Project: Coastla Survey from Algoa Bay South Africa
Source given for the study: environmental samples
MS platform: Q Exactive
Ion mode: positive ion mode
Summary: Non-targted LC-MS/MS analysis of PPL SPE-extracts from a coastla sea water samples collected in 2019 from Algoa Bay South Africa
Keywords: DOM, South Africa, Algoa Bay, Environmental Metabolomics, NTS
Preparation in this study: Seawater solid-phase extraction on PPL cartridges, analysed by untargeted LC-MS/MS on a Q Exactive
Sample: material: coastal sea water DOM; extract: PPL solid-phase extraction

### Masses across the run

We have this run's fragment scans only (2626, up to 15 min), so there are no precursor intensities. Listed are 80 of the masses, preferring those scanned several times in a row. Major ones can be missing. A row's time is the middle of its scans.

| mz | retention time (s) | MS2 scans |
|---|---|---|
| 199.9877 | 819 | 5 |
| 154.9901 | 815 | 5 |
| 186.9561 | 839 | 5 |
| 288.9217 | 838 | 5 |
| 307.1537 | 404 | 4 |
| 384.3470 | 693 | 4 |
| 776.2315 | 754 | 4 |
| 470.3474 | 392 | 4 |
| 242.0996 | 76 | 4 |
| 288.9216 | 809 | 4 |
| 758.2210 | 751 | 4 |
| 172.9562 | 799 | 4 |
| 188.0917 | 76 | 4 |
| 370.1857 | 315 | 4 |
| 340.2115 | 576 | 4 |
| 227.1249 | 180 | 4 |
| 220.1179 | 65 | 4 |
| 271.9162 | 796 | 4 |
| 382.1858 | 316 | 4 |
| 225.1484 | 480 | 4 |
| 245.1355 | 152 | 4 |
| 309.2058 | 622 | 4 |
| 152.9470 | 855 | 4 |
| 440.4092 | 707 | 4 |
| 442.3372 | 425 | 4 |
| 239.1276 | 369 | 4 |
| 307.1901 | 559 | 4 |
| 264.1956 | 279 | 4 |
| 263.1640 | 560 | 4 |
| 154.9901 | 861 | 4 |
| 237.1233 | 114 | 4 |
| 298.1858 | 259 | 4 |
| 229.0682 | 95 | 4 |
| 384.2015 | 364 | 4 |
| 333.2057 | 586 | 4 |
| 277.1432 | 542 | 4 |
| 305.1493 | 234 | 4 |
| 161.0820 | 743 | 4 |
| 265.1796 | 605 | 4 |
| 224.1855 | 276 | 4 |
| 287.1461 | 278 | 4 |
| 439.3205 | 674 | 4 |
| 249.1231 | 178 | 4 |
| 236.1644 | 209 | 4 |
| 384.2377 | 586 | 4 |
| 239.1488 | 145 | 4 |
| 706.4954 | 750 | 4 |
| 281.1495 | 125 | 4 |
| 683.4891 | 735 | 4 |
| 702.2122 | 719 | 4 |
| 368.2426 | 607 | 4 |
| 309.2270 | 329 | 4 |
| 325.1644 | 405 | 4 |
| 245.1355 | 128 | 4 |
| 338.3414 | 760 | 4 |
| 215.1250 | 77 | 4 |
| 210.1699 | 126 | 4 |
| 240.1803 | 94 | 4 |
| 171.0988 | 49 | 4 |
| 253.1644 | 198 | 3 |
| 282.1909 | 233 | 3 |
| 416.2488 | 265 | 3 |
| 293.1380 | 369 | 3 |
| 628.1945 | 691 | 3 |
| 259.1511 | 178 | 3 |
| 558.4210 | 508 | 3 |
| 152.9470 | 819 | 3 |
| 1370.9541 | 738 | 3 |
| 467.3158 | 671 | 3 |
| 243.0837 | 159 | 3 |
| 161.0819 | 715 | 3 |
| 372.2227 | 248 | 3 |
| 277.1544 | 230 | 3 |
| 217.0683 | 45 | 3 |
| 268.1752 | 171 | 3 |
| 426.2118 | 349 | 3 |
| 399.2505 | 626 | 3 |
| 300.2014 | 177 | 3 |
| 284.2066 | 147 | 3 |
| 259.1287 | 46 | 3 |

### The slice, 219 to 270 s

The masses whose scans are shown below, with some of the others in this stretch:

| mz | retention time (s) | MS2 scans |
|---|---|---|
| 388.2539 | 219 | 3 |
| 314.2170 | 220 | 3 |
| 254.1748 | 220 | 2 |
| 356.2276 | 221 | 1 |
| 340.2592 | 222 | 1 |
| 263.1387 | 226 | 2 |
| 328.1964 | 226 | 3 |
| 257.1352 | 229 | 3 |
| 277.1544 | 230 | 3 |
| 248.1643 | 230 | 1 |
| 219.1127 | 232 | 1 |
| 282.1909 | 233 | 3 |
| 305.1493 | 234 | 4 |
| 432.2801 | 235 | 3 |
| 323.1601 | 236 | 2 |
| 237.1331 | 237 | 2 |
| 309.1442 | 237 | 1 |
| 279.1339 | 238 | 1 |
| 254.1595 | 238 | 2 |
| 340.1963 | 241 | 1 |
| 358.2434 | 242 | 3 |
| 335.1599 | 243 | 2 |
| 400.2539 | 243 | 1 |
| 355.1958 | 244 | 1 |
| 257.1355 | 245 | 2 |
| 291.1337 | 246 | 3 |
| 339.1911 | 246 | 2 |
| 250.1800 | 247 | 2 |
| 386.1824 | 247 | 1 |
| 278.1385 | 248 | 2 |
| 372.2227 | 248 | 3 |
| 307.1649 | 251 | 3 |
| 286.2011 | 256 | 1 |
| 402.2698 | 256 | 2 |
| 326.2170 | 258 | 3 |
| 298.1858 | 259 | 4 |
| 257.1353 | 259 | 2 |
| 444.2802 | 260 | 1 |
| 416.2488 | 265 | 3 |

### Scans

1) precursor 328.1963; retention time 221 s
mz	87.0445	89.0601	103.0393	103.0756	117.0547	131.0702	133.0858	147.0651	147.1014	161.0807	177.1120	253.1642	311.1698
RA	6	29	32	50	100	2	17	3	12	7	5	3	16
Likely COC(=O)COCCOCCOCCOCCOCCO (C13H26O8, [M+NH4]+). Likely class: Carboxylic acids and derivatives.
Structure candidates for C13H26O8 [M+NH4]+, most likely first:
  71% COC(=O)COCCOCCOCCOCCOCCO
  29% something else
Assigned peaks:
  311.1698 C13H27O8+ loss of NH3
  177.1120 C8H17O4+
  161.0807 C7H13O4+
  147.1014 C7H15O3+
  117.0547 C5H9O3+
  103.0756 C5H11O2+
  103.0393 C4H7O3+
  89.0601 C4H9O2+
  87.0445 C4H7O2+

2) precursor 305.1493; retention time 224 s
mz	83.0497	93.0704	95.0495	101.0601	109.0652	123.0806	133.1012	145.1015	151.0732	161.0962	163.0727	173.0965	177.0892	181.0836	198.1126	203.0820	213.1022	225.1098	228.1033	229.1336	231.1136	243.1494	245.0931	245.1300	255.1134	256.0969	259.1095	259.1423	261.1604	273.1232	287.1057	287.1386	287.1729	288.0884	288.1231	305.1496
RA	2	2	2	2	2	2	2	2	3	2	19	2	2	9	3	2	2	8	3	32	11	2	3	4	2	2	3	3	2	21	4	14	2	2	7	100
The ion is C16H21N2O4+. A better scan would help confirm this.
Assigned peaks:
  305.1496 C16H21N2O4+ precursor
  288.1231 C16H18NO4+ loss of NH3
  287.1386 C16H19N2O3+ loss of H2O
  273.1232 C15H17N2O3+ loss of CH4O
  261.1604 C15H21N2O2+ loss of CO2
  256.0969 C15H14NO3+
  255.1134 C15H15N2O2+
  245.0931 C13H13N2O3+ loss of C3H8O
  243.1494 C15H19N2O+ loss of CH2O3
  231.1136 C13H15N2O2+ loss of C3H6O2
  229.1336 C14H17N2O+ loss of C2H4O3
  213.1022 C13H13N2O+ loss of C3H8O3
  203.0820 C11H11N2O2+
  198.1126 C10H16NO3+
  173.0965 C12H13O+
  161.0962 C11H13O+
  145.1015 C11H13+
  123.0806 C8H11O+
  109.0652 C7H9O+
  101.0601 C5H9O2+
  95.0495 C6H7O+
  93.0704 C7H9+
  83.0497 C5H7O+

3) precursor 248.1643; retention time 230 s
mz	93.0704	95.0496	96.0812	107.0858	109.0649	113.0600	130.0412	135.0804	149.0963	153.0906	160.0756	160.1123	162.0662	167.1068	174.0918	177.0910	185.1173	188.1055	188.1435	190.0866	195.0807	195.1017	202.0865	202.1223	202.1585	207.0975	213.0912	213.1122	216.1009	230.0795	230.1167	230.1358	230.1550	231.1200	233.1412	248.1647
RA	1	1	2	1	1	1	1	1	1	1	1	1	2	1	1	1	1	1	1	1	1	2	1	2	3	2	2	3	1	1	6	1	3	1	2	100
The ion is C15H22NO2+.
Assigned peaks:
  248.1647 C15H22NO2+ precursor
  233.1412 C14H19NO2+•
  230.1550 C15H20NO+ loss of H2O
  202.1585 C14H20N+ loss of CH2O2
  202.1223 C13H16NO+ loss of C2H6O
  190.0866 C11H12NO2+ loss of C4H10
  188.1435 C13H18N+ loss of C2H4O2
  177.0910 C11H13O2+ loss of C4H9N
  174.0918 C11H12NO+ loss of C4H10O
  167.1068 C10H15O2+ loss of C5H7N
  160.1123 C11H14N+ loss of C4H8O2
  160.0756 C10H10NO+ loss of C5H12O
  153.0906 C9H13O2+ loss of C6H9N
  149.0963 C10H13O+ loss of C5H9NO
  135.0804 C9H11O+
  130.0412 C9H6O+•
  113.0600 C6H9O2+
  109.0649 C7H9O+
  107.0858 C8H11+
  96.0812 C6H10N+
  95.0496 C6H7O+
  93.0704 C7H9+

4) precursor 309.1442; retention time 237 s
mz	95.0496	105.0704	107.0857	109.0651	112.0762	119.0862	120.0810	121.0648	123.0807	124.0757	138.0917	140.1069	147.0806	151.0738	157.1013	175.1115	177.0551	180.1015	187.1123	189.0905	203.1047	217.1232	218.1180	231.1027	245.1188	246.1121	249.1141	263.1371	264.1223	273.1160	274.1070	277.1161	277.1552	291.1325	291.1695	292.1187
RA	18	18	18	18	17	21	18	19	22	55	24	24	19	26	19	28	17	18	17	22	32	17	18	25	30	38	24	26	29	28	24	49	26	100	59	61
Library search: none. No confident formula. Precursor loses NH3 to 292.1187, H2O + NH3 to 274.1070, CH3NO to 264.1223, C5H7NO3 to 180.1015. Small ions: 140.1069 C8H14NO+, 138.0917 C8H12NO+, 124.0757 C7H10NO+, 123.0807 C8H11O+, 121.0648 C8H9O+, 120.0810 C8H10N+, 112.0762 C6H10NO+, 109.0651 C7H9O+, 107.0857 C8H11+, 105.0704 C8H9+, 95.0496 C6H7O+. Commonly read as 120.0810 (phenylalanine immonium), though other structures fit.

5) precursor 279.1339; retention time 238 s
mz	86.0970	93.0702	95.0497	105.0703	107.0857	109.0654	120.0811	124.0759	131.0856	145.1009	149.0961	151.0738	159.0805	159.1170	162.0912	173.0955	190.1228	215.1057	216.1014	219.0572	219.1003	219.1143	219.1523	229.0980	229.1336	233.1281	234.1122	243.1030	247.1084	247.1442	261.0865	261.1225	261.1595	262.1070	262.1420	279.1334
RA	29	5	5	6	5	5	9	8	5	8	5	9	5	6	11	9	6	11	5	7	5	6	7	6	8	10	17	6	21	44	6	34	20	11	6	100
Likely formula C14H18N2O4 ([M+H]+, ion C14H19N2O4+).
Assigned peaks:
  279.1334 C14H19N2O4+ precursor
  262.1070 C14H16NO4+ loss of NH3
  247.1084 C13H15N2O3+ loss of CH4O
  234.1122 C13H16NO3+ loss of CH3NO
  233.1281 C13H17N2O2+ loss of CH2O2
  229.0980 C13H13N2O2+
  216.1014 C13H14NO2+ loss of CH5NO2
  190.1228 C12H16NO+ loss of C2H3NO3
  173.0955 C12H13O+
  162.0912 C10H12NO+
  159.1170 C12H15+
  159.0805 C11H11O+
  149.0961 C10H13O+
  145.1009 C11H13+
  131.0856 C10H11+
  124.0759 C7H10NO+
  120.0811 C8H10N+
  109.0654 C7H9O+
  107.0857 C8H11+
  105.0703 C8H9+
  95.0497 C6H7O+
  93.0702 C7H9+
  86.0970 C5H12N+

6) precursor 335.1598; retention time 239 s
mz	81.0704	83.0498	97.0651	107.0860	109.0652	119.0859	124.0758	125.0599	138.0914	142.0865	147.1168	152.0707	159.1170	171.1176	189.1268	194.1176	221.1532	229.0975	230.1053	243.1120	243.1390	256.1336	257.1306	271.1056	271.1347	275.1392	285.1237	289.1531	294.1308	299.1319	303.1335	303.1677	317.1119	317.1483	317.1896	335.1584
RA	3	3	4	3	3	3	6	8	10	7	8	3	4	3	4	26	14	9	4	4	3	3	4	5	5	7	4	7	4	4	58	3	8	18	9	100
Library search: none. No confident formula. Precursor loses CH4O to 303.1335, C2H4O2 to 275.1392. Small ions: 159.1170 C12H15+, 147.1168 C11H15+, 142.0865 C7H12NO2+, 138.0914 C8H12NO+, 125.0599 C7H9O2+, 124.0758 C7H10NO+, 107.0860 C8H11+, 97.0651 C6H9O+, 81.0704 C6H9+.

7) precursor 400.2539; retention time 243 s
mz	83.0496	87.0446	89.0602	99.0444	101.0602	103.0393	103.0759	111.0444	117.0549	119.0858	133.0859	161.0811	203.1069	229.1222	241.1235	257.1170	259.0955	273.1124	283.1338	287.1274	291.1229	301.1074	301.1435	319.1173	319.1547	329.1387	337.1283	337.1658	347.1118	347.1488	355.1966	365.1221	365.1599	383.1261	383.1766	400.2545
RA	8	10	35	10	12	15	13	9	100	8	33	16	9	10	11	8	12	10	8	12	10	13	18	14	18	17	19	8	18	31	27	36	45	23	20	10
Likely formula C17H34O9 ([M+NH4]+, ion C17H38NO9+).

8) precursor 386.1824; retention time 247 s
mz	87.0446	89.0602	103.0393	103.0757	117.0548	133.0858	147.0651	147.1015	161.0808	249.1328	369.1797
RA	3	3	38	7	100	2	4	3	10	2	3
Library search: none. No confident formula. Small ions: 161.0808 C7H13O4+, 117.0548 C5H9O3+, 103.0757 C5H11O2+, 103.0393 C4H7O3+.

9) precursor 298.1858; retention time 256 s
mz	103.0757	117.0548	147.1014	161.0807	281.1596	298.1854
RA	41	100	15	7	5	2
Likely formula C12H24O7 ([M+NH4]+, ion C12H28NO7+).
Structure candidates for C12H24O7 [M+NH4]+, most likely first:
  43% COCCOCCOCCOCCOCC(=O)OC
  25% COCCOCCOCCOCCOC(=O)COC
  32% something else
Assigned peaks:
  298.1854 C12H28NO7+ precursor
  281.1596 C12H25O7+ loss of NH3
  161.0807 C7H13O4+
  147.1014 C7H15O3+
  117.0548 C5H9O3+
  103.0757 C5H11O2+

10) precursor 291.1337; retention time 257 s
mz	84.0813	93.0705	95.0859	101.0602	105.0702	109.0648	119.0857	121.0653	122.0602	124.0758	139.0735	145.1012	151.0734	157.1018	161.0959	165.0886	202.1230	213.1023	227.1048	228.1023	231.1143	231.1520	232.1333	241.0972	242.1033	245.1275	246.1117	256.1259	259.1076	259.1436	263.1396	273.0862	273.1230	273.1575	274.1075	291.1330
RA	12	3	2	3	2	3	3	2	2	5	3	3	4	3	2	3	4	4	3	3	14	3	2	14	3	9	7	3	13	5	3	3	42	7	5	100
The ion is C15H19N2O4+.
Assigned peaks:
  291.1330 C15H19N2O4+ precursor
  274.1075 C15H16NO4+ loss of NH3
  273.1230 C15H17N2O3+ loss of H2O
  263.1396 C14H19N2O3+ loss of CO
  259.1076 C14H15N2O3+ loss of CH4O
  246.1117 C14H16NO3+ loss of CH3NO
  241.0972 C14H13N2O2+
  232.1333 C14H18NO2+ loss of CHNO2
  228.1023 C14H14NO2+ loss of CH5NO2
  213.1023 C13H13N2O+ loss of C2H6O3
  202.1230 C13H16NO+ loss of C2H3NO3
  161.0959 C11H13O+
  157.1018 C12H13+
  145.1012 C11H13+
  124.0758 C7H10NO+
  122.0602 C7H8NO+
  121.0653 C8H9O+
  119.0857 C9H11+
  109.0648 C7H9O+
  105.0702 C8H9+
  101.0602 C5H9O2+
  95.0859 C7H11+
  93.0705 C7H9+
  84.0813 C5H10N+

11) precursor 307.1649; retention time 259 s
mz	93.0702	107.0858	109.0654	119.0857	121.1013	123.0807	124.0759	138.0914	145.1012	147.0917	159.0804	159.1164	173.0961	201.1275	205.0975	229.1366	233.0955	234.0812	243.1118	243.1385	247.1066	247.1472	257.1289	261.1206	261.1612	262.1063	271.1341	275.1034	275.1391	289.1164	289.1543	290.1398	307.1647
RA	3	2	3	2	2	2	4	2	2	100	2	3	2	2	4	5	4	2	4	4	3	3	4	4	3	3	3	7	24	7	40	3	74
The ion is C16H23N2O4+.
Assigned peaks:
  307.1647 C16H23N2O4+ precursor
  289.1543 C16H21N2O3+ loss of H2O
  275.1391 C15H19N2O3+ loss of CH4O
  147.0917 C9H11N2+

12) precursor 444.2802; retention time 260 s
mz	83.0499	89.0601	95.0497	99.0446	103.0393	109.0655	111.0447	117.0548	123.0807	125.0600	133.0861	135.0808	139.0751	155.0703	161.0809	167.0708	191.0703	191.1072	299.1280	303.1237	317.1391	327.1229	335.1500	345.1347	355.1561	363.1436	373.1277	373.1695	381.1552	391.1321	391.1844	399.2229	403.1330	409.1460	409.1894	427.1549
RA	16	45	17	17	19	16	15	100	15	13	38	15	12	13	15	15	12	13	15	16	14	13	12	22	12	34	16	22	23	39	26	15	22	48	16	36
Likely formula C19H38O10 ([M+NH4]+, ion C19H42NO10+). Likely class: Carboxylic acids and derivatives. A better scan would help confirm this.
Structure candidates for C19H38O10 [M+NH4]+, most likely first:
  29% CCOC(=O)CCOCCOCCOCCOCCOCCOCCOCCO
  18% CCOCCOCCOCCOCCOCCOCCOCCOCC(=O)OC
  53% something else
Assigned peaks:
  399.2229 C17H35O10+ loss of C2H7N
  191.1072 C12H15O2+
  191.0703 C11H11O3+
  167.0708 C9H11O3+
  161.0809 C7H13O4+
  155.0703 C8H11O3+
  139.0751 C8H11O2+
  135.0808 C9H11O+
  125.0600 C7H9O2+
  123.0807 C8H11O+
  117.0548 C5H9O3+
  111.0447 C6H7O2+
  109.0655 C7H9O+
  103.0393 C4H7O3+
  99.0446 C5H7O2+
  95.0497 C6H7O+
  89.0601 C4H9O2+
  83.0499 C5H7O+

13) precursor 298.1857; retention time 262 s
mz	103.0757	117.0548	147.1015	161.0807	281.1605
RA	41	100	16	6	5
Likely formula C12H24O7 ([M+NH4]+, ion C12H28NO7+). Likely class: Carboxylic acids and derivatives.
Structure candidates for C12H24O7 [M+NH4]+, most likely first:
  43% COCCOCCOCCOCCOCC(=O)OC
  25% COCCOCCOCCOCCOC(=O)COC
  32% something else
Assigned peaks:
  281.1605 C12H25O7+ loss of NH3
  161.0807 C7H13O4+
  147.1015 C7H15O3+
  117.0548 C5H9O3+
  103.0757 C5H11O2+

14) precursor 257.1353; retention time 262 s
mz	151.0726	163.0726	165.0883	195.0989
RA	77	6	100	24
Ion formula probably C9H17N6O3+.
Structure candidates for C9H16N6O3 [M+H]+, most likely first:
  11% COCNc1nc(NCC=O)nc(NCOC)n1
  5% N-[4,6-bis(methoxymethylamino)-1,3,5-triazin-2-yl]acetamide, COCNc1nc(NCOC)nc(NC(C)=O)n1
  84% something else
Assigned peaks:
  195.0989 C7H11N6O+ loss of C2H6O2
  165.0883 C6H9N6+ loss of C3H8O3
  163.0726 C6H7N6+

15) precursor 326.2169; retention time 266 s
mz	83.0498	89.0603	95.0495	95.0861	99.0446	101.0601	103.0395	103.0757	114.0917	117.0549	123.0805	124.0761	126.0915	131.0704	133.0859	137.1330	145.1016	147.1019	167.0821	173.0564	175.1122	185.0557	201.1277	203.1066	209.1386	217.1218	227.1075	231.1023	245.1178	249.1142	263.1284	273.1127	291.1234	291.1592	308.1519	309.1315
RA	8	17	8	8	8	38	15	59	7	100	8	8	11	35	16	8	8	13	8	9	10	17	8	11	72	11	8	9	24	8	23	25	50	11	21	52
Likely formula C14H28O7 ([M+NH4]+, ion C14H32NO7+).
Structure candidates for C14H28O7 [M+NH4]+, most likely first:
  17% CCOC(=O)CCOCCOCCOCCOCCOC
  83% something else
Assigned peaks:
  209.1386 C9H21O5+
  175.1122 C12H15O+
  147.1019 C7H15O3+
  145.1016 C11H13+
  137.1330 C10H17+
  131.0704 C6H11O3+
  123.0805 C8H11O+
  117.0549 C5H9O3+
  103.0757 C5H11O2+
  103.0395 C4H7O3+
  101.0601 C5H9O2+
  99.0446 C5H7O2+
  95.0861 C7H11+
  95.0495 C6H7O+
  89.0603 C4H9O2+
  83.0498 C5H7O+

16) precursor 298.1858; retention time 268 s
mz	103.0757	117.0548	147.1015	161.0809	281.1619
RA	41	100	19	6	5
Likely formula C12H24O7 ([M+NH4]+, ion C12H28NO7+).
Structure candidates for C12H24O7 [M+NH4]+, most likely first:
  43% COCCOCCOCCOCCOCC(=O)OC
  25% COCCOCCOCCOCCOC(=O)COC
  32% something else
Assigned peaks:
  161.0809 C7H13O4+
  147.1015 C7H15O3+
  117.0548 C5H9O3+
  103.0757 C5H11O2+

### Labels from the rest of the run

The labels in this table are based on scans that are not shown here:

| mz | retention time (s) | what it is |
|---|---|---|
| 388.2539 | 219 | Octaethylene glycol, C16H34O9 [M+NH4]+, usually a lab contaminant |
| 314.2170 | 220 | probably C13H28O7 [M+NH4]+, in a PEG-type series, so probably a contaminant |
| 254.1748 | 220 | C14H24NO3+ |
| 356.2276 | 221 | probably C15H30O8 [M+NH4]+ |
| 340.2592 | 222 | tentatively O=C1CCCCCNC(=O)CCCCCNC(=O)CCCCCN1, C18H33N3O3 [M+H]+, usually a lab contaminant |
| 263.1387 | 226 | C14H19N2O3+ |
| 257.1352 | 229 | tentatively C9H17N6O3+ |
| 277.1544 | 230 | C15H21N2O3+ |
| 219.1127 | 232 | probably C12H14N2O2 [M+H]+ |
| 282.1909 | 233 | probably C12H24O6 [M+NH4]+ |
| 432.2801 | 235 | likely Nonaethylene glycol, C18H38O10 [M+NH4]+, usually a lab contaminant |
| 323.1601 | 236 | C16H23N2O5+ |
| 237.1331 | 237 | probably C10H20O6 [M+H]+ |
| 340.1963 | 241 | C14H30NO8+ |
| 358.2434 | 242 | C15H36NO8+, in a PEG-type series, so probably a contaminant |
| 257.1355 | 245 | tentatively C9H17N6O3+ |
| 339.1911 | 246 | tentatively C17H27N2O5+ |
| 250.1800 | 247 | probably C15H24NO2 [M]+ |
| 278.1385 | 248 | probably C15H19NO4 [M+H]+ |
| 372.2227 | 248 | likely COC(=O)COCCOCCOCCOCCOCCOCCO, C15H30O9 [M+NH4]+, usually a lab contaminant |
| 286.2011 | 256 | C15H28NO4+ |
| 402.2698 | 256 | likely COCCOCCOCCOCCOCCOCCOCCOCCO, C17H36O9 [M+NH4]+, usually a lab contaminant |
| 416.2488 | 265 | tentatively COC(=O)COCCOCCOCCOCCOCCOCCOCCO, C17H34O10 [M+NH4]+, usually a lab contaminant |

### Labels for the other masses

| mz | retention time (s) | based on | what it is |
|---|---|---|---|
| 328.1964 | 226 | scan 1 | likely COC(=O)COCCOCCOCCOCCOCCO, C13H26O8 [M+NH4]+, usually a lab contaminant |
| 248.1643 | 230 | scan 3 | C15H22NO2+ |
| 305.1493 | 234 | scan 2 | probably C16H21N2O4+ |
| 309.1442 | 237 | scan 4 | unknown |
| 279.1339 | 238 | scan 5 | probably C14H18N2O4 [M+H]+ |
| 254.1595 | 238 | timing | probably [M+NH4]+ of the molecule that gives 237.1331 (C10H20O6) |
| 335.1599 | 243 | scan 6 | unknown |
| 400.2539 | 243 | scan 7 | probably C17H34O9 [M+NH4]+ |
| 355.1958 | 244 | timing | probably [M+H]+ of the molecule that gives 372.2227 (likely COC(=O)COCCOCCOCCOCCOCCOCCO), usually a lab contaminant |
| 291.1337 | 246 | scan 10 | C15H19N2O4+ |
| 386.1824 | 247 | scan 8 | unknown |
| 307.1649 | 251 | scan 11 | C16H23N2O4+ |
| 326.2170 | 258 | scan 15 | probably C14H28O7 [M+NH4]+ |
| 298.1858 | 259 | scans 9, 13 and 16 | probably C12H24O7 [M+NH4]+, in a PEG-type series, so probably a contaminant |
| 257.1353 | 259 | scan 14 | tentatively C9H17N6O3+ |
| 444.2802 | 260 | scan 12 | probably C19H38O10 [M+NH4]+ |

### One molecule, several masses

- At 237 s, 2 masses probably come from one molecule, C10H20O6: 237.1331 [M+H]+ and 254.1595 [M+NH4]+.
- At 248 s, 2 masses probably come from one molecule, likely COC(=O)COCCOCCOCCOCCOCCOCCO (C15H30O9), usually a lab contaminant: 372.2227 [M+NH4]+ and 355.1958 [M+H]+.